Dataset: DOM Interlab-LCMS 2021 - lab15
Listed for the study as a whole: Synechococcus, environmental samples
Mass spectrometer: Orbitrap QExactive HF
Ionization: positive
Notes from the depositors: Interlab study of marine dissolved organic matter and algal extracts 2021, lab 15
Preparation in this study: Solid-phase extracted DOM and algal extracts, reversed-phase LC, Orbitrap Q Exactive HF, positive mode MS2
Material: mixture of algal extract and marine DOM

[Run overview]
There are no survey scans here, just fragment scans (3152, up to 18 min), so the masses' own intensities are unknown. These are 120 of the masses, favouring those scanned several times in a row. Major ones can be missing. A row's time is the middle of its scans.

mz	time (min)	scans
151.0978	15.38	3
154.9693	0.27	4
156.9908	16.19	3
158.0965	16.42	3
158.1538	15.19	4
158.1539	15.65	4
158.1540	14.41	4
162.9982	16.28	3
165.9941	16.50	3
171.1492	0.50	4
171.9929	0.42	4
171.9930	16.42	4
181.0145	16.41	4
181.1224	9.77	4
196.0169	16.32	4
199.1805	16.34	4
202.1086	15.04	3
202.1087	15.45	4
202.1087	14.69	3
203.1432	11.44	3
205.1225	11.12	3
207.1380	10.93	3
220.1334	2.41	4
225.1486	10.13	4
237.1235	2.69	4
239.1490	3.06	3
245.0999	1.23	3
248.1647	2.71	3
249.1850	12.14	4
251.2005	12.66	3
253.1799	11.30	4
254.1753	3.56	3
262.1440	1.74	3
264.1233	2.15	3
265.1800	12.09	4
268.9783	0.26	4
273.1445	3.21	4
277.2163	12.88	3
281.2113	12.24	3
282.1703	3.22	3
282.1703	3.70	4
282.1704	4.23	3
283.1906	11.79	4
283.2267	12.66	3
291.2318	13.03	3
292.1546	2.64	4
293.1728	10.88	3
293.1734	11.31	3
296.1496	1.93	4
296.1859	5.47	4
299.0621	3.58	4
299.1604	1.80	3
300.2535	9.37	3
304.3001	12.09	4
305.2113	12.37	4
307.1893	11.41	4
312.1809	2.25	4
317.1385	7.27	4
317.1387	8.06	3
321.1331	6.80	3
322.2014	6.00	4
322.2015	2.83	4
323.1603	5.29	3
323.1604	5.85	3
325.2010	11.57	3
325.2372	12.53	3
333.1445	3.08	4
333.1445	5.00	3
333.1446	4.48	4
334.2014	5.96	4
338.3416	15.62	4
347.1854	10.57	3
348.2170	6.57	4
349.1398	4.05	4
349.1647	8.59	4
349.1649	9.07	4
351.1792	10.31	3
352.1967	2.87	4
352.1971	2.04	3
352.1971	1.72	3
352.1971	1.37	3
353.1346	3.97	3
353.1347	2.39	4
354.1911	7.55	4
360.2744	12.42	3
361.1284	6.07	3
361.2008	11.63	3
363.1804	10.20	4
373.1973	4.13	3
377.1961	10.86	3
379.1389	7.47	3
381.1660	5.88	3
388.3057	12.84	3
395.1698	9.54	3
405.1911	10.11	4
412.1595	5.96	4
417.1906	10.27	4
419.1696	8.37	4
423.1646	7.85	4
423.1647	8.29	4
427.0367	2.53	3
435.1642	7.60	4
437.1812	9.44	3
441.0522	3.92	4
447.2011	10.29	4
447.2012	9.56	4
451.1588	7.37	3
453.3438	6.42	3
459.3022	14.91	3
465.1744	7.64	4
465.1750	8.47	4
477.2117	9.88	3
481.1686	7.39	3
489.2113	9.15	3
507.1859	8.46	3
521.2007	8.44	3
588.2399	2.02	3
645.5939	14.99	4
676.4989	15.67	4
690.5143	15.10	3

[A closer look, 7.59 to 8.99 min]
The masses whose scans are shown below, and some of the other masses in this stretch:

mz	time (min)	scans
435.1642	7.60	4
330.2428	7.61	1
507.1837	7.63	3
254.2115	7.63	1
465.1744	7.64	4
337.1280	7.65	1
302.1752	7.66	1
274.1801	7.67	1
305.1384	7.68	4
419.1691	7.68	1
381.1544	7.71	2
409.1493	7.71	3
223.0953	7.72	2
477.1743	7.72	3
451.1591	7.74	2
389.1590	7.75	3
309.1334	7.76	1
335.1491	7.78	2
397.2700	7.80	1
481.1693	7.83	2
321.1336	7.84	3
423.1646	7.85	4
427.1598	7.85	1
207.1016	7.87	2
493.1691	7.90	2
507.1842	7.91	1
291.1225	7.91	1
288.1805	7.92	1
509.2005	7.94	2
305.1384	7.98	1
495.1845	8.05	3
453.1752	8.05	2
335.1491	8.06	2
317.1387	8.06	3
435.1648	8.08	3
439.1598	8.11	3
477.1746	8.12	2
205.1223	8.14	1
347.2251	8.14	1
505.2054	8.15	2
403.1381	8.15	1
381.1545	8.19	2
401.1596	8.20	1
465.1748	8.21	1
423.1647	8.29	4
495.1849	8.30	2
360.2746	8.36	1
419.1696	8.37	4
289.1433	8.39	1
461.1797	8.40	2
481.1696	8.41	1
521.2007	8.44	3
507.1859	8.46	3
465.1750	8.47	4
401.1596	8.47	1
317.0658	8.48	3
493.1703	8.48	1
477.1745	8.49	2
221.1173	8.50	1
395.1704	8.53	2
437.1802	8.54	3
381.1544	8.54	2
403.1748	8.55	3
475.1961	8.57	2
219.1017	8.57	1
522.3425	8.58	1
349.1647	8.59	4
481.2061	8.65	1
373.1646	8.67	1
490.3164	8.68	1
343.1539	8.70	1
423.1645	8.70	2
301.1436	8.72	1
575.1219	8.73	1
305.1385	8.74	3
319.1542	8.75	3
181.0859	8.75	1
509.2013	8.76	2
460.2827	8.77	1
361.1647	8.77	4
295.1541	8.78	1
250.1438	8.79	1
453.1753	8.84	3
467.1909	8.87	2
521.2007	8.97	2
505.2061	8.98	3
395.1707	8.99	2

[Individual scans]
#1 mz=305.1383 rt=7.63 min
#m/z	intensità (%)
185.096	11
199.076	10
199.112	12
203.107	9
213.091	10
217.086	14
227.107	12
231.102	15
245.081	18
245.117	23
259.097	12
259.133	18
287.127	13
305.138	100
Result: Composition C17H21O5+; not identified further.
Peak formulas, by exact mass: 185.096 = C13H13O+ (C4H8O4 lost); 199.076 = C13H11O2+ (C4H10O3 lost); 199.112 = C14H15O+ (C3H6O4 lost); 203.107 = C13H15O2+ (C4H6O3 lost); 213.091 = C14H13O2+ (C3H8O3 lost); 217.086 = C13H13O3+ (C4H8O2 lost); 227.107 = C15H15O2+ (C2H6O3 lost); 231.102 = C14H15O3+ (C3H6O2 lost); 245.081 = C14H13O4+ (C3H8O lost); 245.117 = C15H17O3+ (C2H4O2 lost); 259.097 = C15H15O4+ (C2H6O lost); 259.133 = C16H19O3+ (CH2O2 lost); 305.138 = C17H21O5+ (precursor)

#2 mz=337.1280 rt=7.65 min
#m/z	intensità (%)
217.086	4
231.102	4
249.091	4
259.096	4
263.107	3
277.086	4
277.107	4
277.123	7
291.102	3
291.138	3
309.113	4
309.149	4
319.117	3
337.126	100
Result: Precursor loses H2O to 319.117, C2H4O2 to 277.107.

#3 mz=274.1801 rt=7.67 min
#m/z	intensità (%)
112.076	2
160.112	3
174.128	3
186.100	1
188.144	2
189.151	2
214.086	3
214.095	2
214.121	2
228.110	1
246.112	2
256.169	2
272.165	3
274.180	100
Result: Composition C17H24NO2+; not identified further.

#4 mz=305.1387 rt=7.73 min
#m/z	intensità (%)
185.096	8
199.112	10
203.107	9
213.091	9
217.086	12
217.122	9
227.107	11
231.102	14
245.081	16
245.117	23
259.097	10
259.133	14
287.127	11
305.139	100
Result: Composition C17H21O5+; not identified further.
Peak formulas, by exact mass: 185.096 = C13H13O+ (C4H8O4 lost); 199.112 = C14H15O+ (C3H6O4 lost); 203.107 = C13H15O2+ (C4H6O3 lost); 213.091 = C14H13O2+ (C3H8O3 lost); 217.086 = C13H13O3+ (C4H8O2 lost); 217.122 = C14H17O2+ (C3H4O3 lost); 227.107 = C15H15O2+ (C2H6O3 lost); 231.102 = C14H15O3+ (C3H6O2 lost); 245.081 = C14H13O4+ (C3H8O lost); 245.117 = C15H17O3+ (C2H4O2 lost); 259.097 = C15H15O4+ (C2H6O lost); 259.133 = C16H19O3+ (CH2O2 lost); 305.139 = C17H21O5+ (precursor)

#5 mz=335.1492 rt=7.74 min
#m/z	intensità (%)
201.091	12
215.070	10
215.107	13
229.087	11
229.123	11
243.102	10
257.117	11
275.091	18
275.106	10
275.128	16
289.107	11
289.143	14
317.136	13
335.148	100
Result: Composition C18H23O6+; not identified further.
Peak formulas, by exact mass: 201.091 = C13H13O2+ (C5H10O4 lost); 215.070 = C13H11O3+ (C5H12O3 lost); 215.107 = C14H15O2+ (C4H8O4 lost); 229.087 = C14H13O3+ (C4H10O3 lost); 229.123 = C15H17O2+ (C3H6O4 lost); 243.102 = C15H15O3+ (C3H8O3 lost); 257.117 = C16H17O3+ (C2H6O3 lost); 275.091 = C15H15O5+ (C3H8O lost); 275.128 = C16H19O4+ (C2H4O2 lost); 289.107 = C16H17O5+ (C2H6O lost); 289.143 = C17H21O4+ (CH2O2 lost); 335.148 = C18H23O6+ (precursor)

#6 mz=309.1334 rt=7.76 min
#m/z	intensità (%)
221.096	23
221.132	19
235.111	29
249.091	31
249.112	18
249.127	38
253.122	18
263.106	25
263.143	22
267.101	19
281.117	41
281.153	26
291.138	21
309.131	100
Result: Composition C16H21O6+; not identified further. Another ion of the same compound would help confirm this.

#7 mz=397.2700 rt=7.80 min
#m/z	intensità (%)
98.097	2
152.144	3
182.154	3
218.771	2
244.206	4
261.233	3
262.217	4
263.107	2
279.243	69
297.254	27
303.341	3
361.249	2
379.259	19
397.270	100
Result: Ion formula probably C21H37N2O5+.
Peak formulas, by exact mass: 182.154 = C11H20NO+; 244.206 = C17H26N+ (C4H11NO5 lost); 261.233 = C17H29N2+ (C4H8O5 lost); 262.217 = C17H28NO+ (C4H9NO4 lost); 279.243 = C17H31N2O+ (C4H6O4 lost); 297.254 = C17H33N2O2+ (C4H4O3 lost); 379.259 = C21H35N2O4+ (H2O lost); 397.270 = C21H37N2O5+ (precursor)

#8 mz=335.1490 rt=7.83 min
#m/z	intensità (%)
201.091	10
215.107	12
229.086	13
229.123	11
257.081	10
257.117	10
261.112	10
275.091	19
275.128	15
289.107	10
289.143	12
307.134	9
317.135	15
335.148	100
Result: Composition C18H23O6+; not identified further.
Peak formulas, by exact mass: 201.091 = C13H13O2+ (C5H10O4 lost); 215.107 = C14H15O2+ (C4H8O4 lost); 229.086 = C14H13O3+ (C4H10O3 lost); 229.123 = C15H17O2+ (C3H6O4 lost); 257.081 = C15H13O4+; 257.117 = C16H17O3+ (C2H6O3 lost); 261.112 = C15H17O4+ (C3H6O2 lost); 275.091 = C15H15O5+ (C3H8O lost); 275.128 = C16H19O4+ (C2H4O2 lost); 289.107 = C16H17O5+ (C2H6O lost); 289.143 = C17H21O4+ (CH2O2 lost); 335.148 = C18H23O6+ (precursor)

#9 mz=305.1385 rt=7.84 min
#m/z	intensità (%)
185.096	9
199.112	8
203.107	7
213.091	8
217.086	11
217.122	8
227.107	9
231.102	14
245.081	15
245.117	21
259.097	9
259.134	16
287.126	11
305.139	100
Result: Composition C17H21O5+; not identified further.
Peak formulas, by exact mass: 185.096 = C13H13O+ (C4H8O4 lost); 199.112 = C14H15O+ (C3H6O4 lost); 203.107 = C13H15O2+ (C4H6O3 lost); 213.091 = C14H13O2+ (C3H8O3 lost); 217.086 = C13H13O3+ (C4H8O2 lost); 217.122 = C14H17O2+ (C3H4O3 lost); 227.107 = C15H15O2+ (C2H6O3 lost); 231.102 = C14H15O3+ (C3H6O2 lost); 245.081 = C14H13O4+ (C3H8O lost); 245.117 = C15H17O3+ (C2H4O2 lost); 259.097 = C15H15O4+ (C2H6O lost); 259.134 = C16H19O3+ (CH2O2 lost); 305.139 = C17H21O5+ (precursor)

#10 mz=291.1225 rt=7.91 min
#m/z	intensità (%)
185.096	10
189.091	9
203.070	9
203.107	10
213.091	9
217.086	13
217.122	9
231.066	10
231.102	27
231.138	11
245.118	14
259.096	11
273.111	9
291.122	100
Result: Composition C16H19O5+; not identified further.
Peak formulas, by exact mass: 185.096 = C13H13O+ (C3H6O4 lost); 189.091 = C12H13O2+ (C4H6O3 lost); 203.070 = C12H11O3+ (C4H8O2 lost); 203.107 = C13H15O2+ (C3H4O3 lost); 213.091 = C14H13O2+ (C2H6O3 lost); 217.086 = C13H13O3+ (C3H6O2 lost); 217.122 = C14H17O2+ (C2H2O3 lost); 231.066 = C13H11O4+ (C3H8O lost); 231.102 = C14H15O3+ (C2H4O2 lost); 245.118 = C15H17O3+ (CH2O2 lost); 291.122 = C16H19O5+ (precursor)

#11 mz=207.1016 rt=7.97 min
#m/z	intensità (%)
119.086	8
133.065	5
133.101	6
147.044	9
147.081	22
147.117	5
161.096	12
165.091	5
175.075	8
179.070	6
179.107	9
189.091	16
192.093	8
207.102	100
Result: Composition C12H15O3+; not identified further.
Peak formulas, by exact mass: 119.086 = C9H11+ (C3H4O3 lost); 133.065 = C9H9O+ (C3H6O2 lost); 133.101 = C10H13+ (C2H2O3 lost); 147.044 = C9H7O2+ (C3H8O lost); 147.081 = C10H11O+ (C2H4O2 lost); 161.096 = C11H13O+ (CH2O2 lost); 165.091 = C10H13O2+ (C2H2O lost); 175.075 = C11H11O2+ (CH4O lost); 179.070 = C10H11O3+ (C2H4 lost); 179.107 = C11H15O2+ (CO lost); 189.091 = C12H13O2+ (H2O lost); 207.102 = C12H15O3+ (precursor)

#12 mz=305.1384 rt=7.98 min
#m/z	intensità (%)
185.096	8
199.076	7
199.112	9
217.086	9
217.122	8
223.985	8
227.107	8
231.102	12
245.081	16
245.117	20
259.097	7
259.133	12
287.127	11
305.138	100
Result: Composition C17H21O5+; not identified further.
Peak formulas, by exact mass: 185.096 = C13H13O+ (C4H8O4 lost); 199.076 = C13H11O2+ (C4H10O3 lost); 199.112 = C14H15O+ (C3H6O4 lost); 217.086 = C13H13O3+ (C4H8O2 lost); 217.122 = C14H17O2+ (C3H4O3 lost); 227.107 = C15H15O2+ (C2H6O3 lost); 231.102 = C14H15O3+ (C3H6O2 lost); 245.081 = C14H13O4+ (C3H8O lost); 245.117 = C15H17O3+ (C2H4O2 lost); 259.097 = C15H15O4+ (C2H6O lost); 259.133 = C16H19O3+ (CH2O2 lost); 305.138 = C17H21O5+ (precursor)

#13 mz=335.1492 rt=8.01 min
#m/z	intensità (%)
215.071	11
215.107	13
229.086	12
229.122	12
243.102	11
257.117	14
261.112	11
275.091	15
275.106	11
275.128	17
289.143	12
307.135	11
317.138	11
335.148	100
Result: Composition C18H23O6+; not identified further.
Peak formulas, by exact mass: 215.071 = C13H11O3+ (C5H12O3 lost); 215.107 = C14H15O2+ (C4H8O4 lost); 229.086 = C14H13O3+ (C4H10O3 lost); 229.122 = C15H17O2+ (C3H6O4 lost); 243.102 = C15H15O3+ (C3H8O3 lost); 257.117 = C16H17O3+ (C2H6O3 lost); 261.112 = C15H17O4+ (C3H6O2 lost); 275.128 = C16H19O4+ (C2H4O2 lost); 289.143 = C17H21O4+ (CH2O2 lost); 317.138 = C18H21O5+ (H2O lost); 335.148 = C18H23O6+ (precursor)

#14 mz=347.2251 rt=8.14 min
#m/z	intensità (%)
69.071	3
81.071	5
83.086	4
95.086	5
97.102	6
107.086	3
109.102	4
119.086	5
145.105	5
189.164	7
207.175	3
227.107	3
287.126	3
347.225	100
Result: C18H35O4S+ fits the precursor's mass; [M+H]+ of C18H34O4S. Structure not assigned.
Peak formulas, by exact mass: 69.071 = C5H9+; 81.071 = C6H9+; 83.086 = C6H11+; 95.086 = C7H11+; 97.102 = C7H13+; 107.086 = C8H11+; 109.102 = C8H13+; 119.086 = C9H11+; 145.105 = C8H17S+; 189.164 = C14H21+; 207.175 = C14H23O+; 347.225 = C18H35O4S+ (precursor)

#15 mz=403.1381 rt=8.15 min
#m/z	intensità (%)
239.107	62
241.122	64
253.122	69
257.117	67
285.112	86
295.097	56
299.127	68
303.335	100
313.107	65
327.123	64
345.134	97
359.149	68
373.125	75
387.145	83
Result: Ion formula probably C21H23O8+. Possibly formed in the source.
Peak formulas, by exact mass: 239.107 = C16H15O2+ (C5H8O6 lost); 241.122 = C16H17O2+ (C5H6O6 lost); 253.122 = C17H17O2+ (C4H6O6 lost); 257.117 = C16H17O3+ (C5H6O5 lost); 295.097 = C18H15O4+ (C3H8O4 lost); 313.107 = C18H17O5+ (C3H6O3 lost); 327.123 = C19H19O5+ (C2H4O3 lost); 345.134 = C19H21O6+ (C2H2O2 lost); 359.149 = C20H23O6+ (CO2 lost)

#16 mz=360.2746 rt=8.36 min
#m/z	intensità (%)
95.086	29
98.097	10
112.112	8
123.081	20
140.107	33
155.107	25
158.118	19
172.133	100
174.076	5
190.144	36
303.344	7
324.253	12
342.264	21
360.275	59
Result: Ion C19H38NO5+, likely [M+H]+ of C19H37NO5; structure open.
Peak formulas, by exact mass: 95.086 = C7H11+; 98.097 = C6H12N+; 112.112 = C7H14N+; 123.081 = C8H11O+; 140.107 = C8H14NO+; 155.107 = C9H15O2+; 158.118 = C8H16NO2+; 172.133 = C9H18NO2+ (C10H20O3 lost); 174.076 = C7H12NO4+ (C12H26O lost); 190.144 = C9H20NO3+ (C10H18O2 lost); 324.253 = C19H34NO3+ (2 H2O lost); 342.264 = C19H36NO4+ (H2O lost); 360.275 = C19H38NO5+ (precursor)

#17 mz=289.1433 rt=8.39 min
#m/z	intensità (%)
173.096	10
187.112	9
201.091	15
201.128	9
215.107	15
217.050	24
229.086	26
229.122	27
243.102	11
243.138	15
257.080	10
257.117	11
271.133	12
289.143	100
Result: Composition C17H21O4+; not identified further.
Peak formulas, by exact mass: 173.096 = C12H13O+ (C5H8O3 lost); 187.112 = C13H15O+ (C4H6O3 lost); 201.091 = C13H13O2+ (C4H8O2 lost); 201.128 = C14H17O+ (C3H4O3 lost); 215.107 = C14H15O2+ (C3H6O2 lost); 217.050 = C12H9O4+ (C5H12 lost); 229.086 = C14H13O3+ (C3H8O lost); 229.122 = C15H17O2+ (C2H4O2 lost); 243.102 = C15H15O3+ (C2H6O lost); 243.138 = C16H19O2+ (CH2O2 lost); 271.133 = C17H19O3+ (H2O lost); 289.143 = C17H21O4+ (precursor)

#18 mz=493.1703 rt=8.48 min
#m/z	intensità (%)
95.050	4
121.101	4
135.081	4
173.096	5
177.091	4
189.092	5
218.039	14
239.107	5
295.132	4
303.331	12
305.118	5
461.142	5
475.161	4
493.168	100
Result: Precursor loses H2O to 475.161. By mass alone: 135.081 C9H11O+, 121.101 C9H13+, 95.050 C6H7O+.

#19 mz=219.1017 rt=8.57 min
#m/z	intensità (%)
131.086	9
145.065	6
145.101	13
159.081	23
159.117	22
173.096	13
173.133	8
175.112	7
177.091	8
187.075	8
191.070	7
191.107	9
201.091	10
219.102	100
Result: Composition C13H15O3+; not identified further.
Peak formulas, by exact mass: 131.086 = C10H11+ (C3H4O3 lost); 145.065 = C10H9O+ (C3H6O2 lost); 145.101 = C11H13+ (C2H2O3 lost); 159.081 = C11H11O+ (C2H4O2 lost); 173.096 = C12H13O+ (CH2O2 lost); 175.112 = C12H15O+ (CO2 lost); 177.091 = C11H13O2+ (C2H2O lost); 187.075 = C12H11O2+ (CH4O lost); 191.070 = C11H11O3+ (C2H4 lost); 191.107 = C12H15O2+ (CO lost); 201.091 = C13H13O2+ (H2O lost); 219.102 = C13H15O3+ (precursor)

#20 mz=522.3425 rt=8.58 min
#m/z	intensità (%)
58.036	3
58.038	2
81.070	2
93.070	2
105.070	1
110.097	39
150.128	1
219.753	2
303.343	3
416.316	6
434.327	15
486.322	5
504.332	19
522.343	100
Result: Composition C29H48NO7+; not identified further.
Peak formulas, by exact mass: 81.070 = C6H9+; 93.070 = C7H9+; 110.097 = C7H12N+; 416.316 = C26H42NO3+ (C3H6O4 lost); 434.327 = C26H44NO4+ (C3H4O3 lost); 486.322 = C29H44NO5+ (2 H2O lost); 504.332 = C29H46NO6+ (H2O lost); 522.343 = C29H48NO7+ (precursor)

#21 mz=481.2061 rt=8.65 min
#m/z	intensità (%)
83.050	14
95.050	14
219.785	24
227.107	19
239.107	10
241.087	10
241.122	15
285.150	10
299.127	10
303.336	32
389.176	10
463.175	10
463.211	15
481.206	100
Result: Ion formula probably C24H33O10+. Another ion of the same compound would help confirm this.
Peak formulas, by exact mass: 83.050 = C5H7O+; 95.050 = C6H7O+; 227.107 = C15H15O2+; 239.107 = C16H15O2+; 241.087 = C15H13O3+; 241.122 = C16H17O2+; 285.150 = C18H21O3+ (C6H12O7 lost); 481.206 = C24H33O10+ (precursor)

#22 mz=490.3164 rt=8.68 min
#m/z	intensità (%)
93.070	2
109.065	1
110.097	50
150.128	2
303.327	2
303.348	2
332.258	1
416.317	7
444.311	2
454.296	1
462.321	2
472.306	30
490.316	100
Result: Composition C28H44NO6+; not identified further.
Peak formulas, by exact mass: 110.097 = C7H12N+; 416.317 = C26H42NO3+ (C2H2O3 lost); 472.306 = C28H42NO5+ (H2O lost); 490.316 = C28H44NO6+ (precursor)

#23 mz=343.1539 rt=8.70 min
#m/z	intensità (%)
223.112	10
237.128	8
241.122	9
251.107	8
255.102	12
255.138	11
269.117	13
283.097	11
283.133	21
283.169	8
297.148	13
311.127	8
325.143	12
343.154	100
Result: Composition C20H23O5+; not identified further.
Peak formulas, by exact mass: 223.112 = C16H15O+ (C4H8O4 lost); 237.128 = C17H17O+ (C3H6O4 lost); 241.122 = C16H17O2+ (C4H6O3 lost); 251.107 = C17H15O2+ (C3H8O3 lost); 255.102 = C16H15O3+ (C4H8O2 lost); 255.138 = C17H19O2+ (C3H4O3 lost); 269.117 = C17H17O3+ (C3H6O2 lost); 283.097 = C17H15O4+ (C3H8O lost); 283.133 = C18H19O3+ (C2H4O2 lost); 297.148 = C19H21O3+ (CH2O2 lost); 325.143 = C20H21O4+ (H2O lost); 343.154 = C20H23O5+ (precursor)

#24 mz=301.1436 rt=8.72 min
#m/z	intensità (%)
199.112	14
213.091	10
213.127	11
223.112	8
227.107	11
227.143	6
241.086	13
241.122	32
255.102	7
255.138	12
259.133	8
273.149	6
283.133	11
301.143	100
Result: Composition C18H21O4+; not identified further. Possibly formed in the source.
Peak formulas, by exact mass: 199.112 = C14H15O+ (C4H6O3 lost); 213.091 = C14H13O2+ (C4H8O2 lost); 213.127 = C15H17O+ (C3H4O3 lost); 223.112 = C16H15O+ (C2H6O3 lost); 227.107 = C15H15O2+ (C3H6O2 lost); 227.143 = C16H19O+ (C2H2O3 lost); 241.086 = C15H13O3+ (C3H8O lost); 241.122 = C16H17O2+ (C2H4O2 lost); 255.102 = C16H15O3+ (C2H6O lost); 255.138 = C17H19O2+ (CH2O2 lost); 259.133 = C16H19O3+ (C2H2O lost); 273.149 = C17H21O3+ (CO lost); 283.133 = C18H19O3+ (H2O lost); 301.143 = C18H21O4+ (precursor)

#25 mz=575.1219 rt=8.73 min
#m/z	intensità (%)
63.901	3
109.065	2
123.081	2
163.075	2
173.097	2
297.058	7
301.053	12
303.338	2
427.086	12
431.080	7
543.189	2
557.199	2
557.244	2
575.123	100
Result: Formula candidates: C21H28NaO17+, score 0.52; C27H27O12S+, score 0.09. The first would be C21H28O17 as [M+Na]+. Assuming C21H28NaO17+: assigned product ions: 431.080 C15H20NaO13+, 427.086 C16H20NaO12+, 301.053 C10H14NaO9+, 297.058 C11H14NaO8+, 173.097 C12H13O+, 163.075 C10H11O2+, 123.081 C8H11O+, 109.065 C7H9O+.

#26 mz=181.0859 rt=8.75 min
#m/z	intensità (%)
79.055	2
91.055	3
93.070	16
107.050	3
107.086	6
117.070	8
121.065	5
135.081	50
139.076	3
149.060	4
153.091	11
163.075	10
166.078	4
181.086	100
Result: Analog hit: 3,4-dihydroxyphenylglycol | OCC(O)c1ccc(O)c(O)c1 | [M+H-H2O]+ | delta +28.0313 | +C2H4. 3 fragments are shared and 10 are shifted. That gives C10H13O3+. The scaffold is a hypothesis.
Peak formulas, by exact mass: 79.055 = C6H7+ (C4H6O3 lost); 93.070 = C7H9+ (C3H4O3 lost); 107.050 = C7H7O+ (C3H6O2 lost); 107.086 = C8H11+ (C2H2O3 lost); 121.065 = C8H9O+ (C2H4O2 lost); 135.081 = C9H11O+ (CH2O2 lost); 139.076 = C8H11O2+ (C2H2O lost); 153.091 = C9H13O2+ (CO lost); 163.075 = C10H11O2+ (H2O lost); 181.086 = C10H13O3+ (precursor)

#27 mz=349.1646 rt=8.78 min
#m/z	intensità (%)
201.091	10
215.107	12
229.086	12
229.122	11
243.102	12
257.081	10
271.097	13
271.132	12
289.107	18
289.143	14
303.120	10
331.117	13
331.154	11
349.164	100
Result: Ion C19H25O6+, likely [M+H]+ of C19H24O6; structure open.
Peak formulas, by exact mass: 201.091 = C13H13O2+ (C6H12O4 lost); 215.107 = C14H15O2+ (C5H10O4 lost); 229.086 = C14H13O3+ (C5H12O3 lost); 229.122 = C15H17O2+ (C4H8O4 lost); 243.102 = C15H15O3+ (C4H10O3 lost); 271.097 = C16H15O4+; 289.107 = C16H17O5+ (C3H8O lost); 289.143 = C17H21O4+ (C2H4O2 lost); 331.154 = C19H23O5+ (H2O lost); 349.164 = C19H25O6+ (precursor)

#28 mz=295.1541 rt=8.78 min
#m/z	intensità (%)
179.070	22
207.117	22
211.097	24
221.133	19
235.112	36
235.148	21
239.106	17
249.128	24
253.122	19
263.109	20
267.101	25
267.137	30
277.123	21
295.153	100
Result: Composition C16H23O5+; not identified further. Another ion of the same compound would help confirm this.

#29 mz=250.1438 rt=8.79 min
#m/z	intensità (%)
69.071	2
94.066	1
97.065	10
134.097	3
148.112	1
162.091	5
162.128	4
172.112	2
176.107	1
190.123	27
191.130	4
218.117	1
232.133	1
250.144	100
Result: Composition C14H20NO3+; not identified further.
Peak formulas, by exact mass: 69.071 = C5H9+ (C9H11NO3 lost); 97.065 = C6H9O+ (C8H11NO2 lost); 134.097 = C9H12N+ (C5H8O3 lost); 162.091 = C10H12NO+ (C4H8O2 lost); 162.128 = C11H16N+ (C3H4O3 lost); 172.112 = C12H14N+ (C2H6O3 lost); 190.123 = C12H16NO+ (C2H4O2 lost); 191.130 = C12H17NO+•; 250.144 = C14H20NO3+ (precursor)

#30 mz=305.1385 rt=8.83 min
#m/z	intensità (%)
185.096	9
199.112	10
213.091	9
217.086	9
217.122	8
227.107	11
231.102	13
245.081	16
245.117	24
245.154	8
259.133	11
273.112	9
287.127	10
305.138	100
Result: Composition C17H21O5+; not identified further.
Peak formulas, by exact mass: 185.096 = C13H13O+ (C4H8O4 lost); 199.112 = C14H15O+ (C3H6O4 lost); 213.091 = C14H13O2+ (C3H8O3 lost); 217.086 = C13H13O3+ (C4H8O2 lost); 217.122 = C14H17O2+ (C3H4O3 lost); 227.107 = C15H15O2+ (C2H6O3 lost); 231.102 = C14H15O3+ (C3H6O2 lost); 245.081 = C14H13O4+ (C3H8O lost); 245.117 = C15H17O3+ (C2H4O2 lost); 259.133 = C16H19O3+ (CH2O2 lost); 305.138 = C17H21O5+ (precursor)

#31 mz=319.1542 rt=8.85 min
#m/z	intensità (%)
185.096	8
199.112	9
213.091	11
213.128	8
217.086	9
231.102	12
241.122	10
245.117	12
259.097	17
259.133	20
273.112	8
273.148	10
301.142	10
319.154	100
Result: Composition C18H23O5+; not identified further.
Peak formulas, by exact mass: 185.096 = C13H13O+ (C5H10O4 lost); 199.112 = C14H15O+ (C4H8O4 lost); 213.091 = C14H13O2+ (C4H10O3 lost); 213.128 = C15H17O+ (C3H6O4 lost); 217.086 = C13H13O3+ (C5H10O2 lost); 231.102 = C14H15O3+ (C4H8O2 lost); 241.122 = C16H17O2+ (C2H6O3 lost); 245.117 = C15H17O3+ (C3H6O2 lost); 259.097 = C15H15O4+ (C3H8O lost); 259.133 = C16H19O3+ (C2H4O2 lost); 273.112 = C16H17O4+ (C2H6O lost); 273.148 = C17H21O3+ (CH2O2 lost); 319.154 = C18H23O5+ (precursor)

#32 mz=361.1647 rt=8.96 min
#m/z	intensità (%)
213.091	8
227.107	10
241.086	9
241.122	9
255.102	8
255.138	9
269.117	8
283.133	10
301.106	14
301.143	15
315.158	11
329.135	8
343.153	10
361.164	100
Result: Ion C20H25O6+, likely [M+H]+ of C20H24O6; structure open.
Peak formulas, by exact mass: 213.091 = C14H13O2+ (C6H12O4 lost); 227.107 = C15H15O2+ (C5H10O4 lost); 241.086 = C15H13O3+ (C5H12O3 lost); 241.122 = C16H17O2+ (C4H8O4 lost); 255.102 = C16H15O3+ (C4H10O3 lost); 255.138 = C17H19O2+ (C3H6O4 lost); 269.117 = C17H17O3+ (C3H8O3 lost); 283.133 = C18H19O3+ (C2H6O3 lost); 361.164 = C20H25O6+ (precursor)

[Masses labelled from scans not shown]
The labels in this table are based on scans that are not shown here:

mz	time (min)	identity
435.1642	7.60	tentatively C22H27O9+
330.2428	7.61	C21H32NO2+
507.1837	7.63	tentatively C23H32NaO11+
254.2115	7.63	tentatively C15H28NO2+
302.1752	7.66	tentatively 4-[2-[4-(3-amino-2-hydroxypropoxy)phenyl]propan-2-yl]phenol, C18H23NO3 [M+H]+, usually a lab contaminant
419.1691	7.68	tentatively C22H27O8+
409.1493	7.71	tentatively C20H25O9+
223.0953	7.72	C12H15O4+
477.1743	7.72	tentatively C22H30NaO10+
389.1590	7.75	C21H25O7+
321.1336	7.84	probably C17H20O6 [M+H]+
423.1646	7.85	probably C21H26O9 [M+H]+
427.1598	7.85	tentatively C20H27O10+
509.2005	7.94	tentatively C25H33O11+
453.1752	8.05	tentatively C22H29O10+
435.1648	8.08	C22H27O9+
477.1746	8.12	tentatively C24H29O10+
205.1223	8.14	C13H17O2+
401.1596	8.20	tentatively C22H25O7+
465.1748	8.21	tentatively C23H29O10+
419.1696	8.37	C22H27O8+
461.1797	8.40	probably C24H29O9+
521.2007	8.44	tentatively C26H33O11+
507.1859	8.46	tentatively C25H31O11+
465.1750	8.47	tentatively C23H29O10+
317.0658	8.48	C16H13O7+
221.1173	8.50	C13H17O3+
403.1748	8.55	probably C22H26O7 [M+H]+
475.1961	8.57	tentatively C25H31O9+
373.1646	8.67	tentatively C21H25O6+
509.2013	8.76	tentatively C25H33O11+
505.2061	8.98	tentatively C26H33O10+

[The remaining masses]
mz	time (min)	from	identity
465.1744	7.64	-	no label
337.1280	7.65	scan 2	no label
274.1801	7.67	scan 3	probably C17H24NO2+
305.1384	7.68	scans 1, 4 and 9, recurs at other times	C17H21O5+ (perhaps background, or a peak's tail)
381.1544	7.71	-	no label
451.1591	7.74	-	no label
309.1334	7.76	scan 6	probably C16H21O6+
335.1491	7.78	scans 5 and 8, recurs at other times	C18H23O6+ (perhaps background, or a peak's tail)
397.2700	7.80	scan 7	tentatively C21H37N2O5+
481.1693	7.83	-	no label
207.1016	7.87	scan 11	C12H15O3+
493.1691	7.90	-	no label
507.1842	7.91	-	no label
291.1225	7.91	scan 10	C16H19O5+
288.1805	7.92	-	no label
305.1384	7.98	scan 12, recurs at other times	C17H21O5+ (perhaps background, or a peak's tail)
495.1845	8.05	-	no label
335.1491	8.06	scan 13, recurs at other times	C18H23O6+ (perhaps background, or a peak's tail)
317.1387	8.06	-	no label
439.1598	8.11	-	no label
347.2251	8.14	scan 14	probably C18H34O4S [M+H]+
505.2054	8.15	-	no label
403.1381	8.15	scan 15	tentatively C21H23O8+
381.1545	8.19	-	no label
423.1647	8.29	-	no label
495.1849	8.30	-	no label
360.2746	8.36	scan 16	probably C19H37NO5 [M+H]+
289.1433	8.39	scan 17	C17H21O4+
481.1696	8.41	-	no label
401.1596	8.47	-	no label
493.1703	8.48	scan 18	no label
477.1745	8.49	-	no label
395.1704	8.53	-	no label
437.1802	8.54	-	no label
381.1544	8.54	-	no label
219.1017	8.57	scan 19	C13H15O3+
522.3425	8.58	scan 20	C29H48NO7+
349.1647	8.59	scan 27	probably C19H24O6 [M+H]+
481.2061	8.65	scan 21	tentatively C24H33O10+
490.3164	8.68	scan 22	C28H44NO6+
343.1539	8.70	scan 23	C20H23O5+
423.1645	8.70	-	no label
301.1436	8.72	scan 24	C18H21O4+
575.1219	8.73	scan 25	no label
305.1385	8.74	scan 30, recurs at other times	C17H21O5+ (perhaps background, or a peak's tail)
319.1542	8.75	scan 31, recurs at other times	C18H23O5+ (perhaps background, or a peak's tail)
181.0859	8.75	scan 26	C10H13O3+
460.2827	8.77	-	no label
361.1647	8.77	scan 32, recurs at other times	probably C20H24O6 [M+H]+ (perhaps background, or a peak's tail)
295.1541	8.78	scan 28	probably C16H23O5+
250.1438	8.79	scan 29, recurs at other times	C14H20NO3+ (perhaps background, or a peak's tail)
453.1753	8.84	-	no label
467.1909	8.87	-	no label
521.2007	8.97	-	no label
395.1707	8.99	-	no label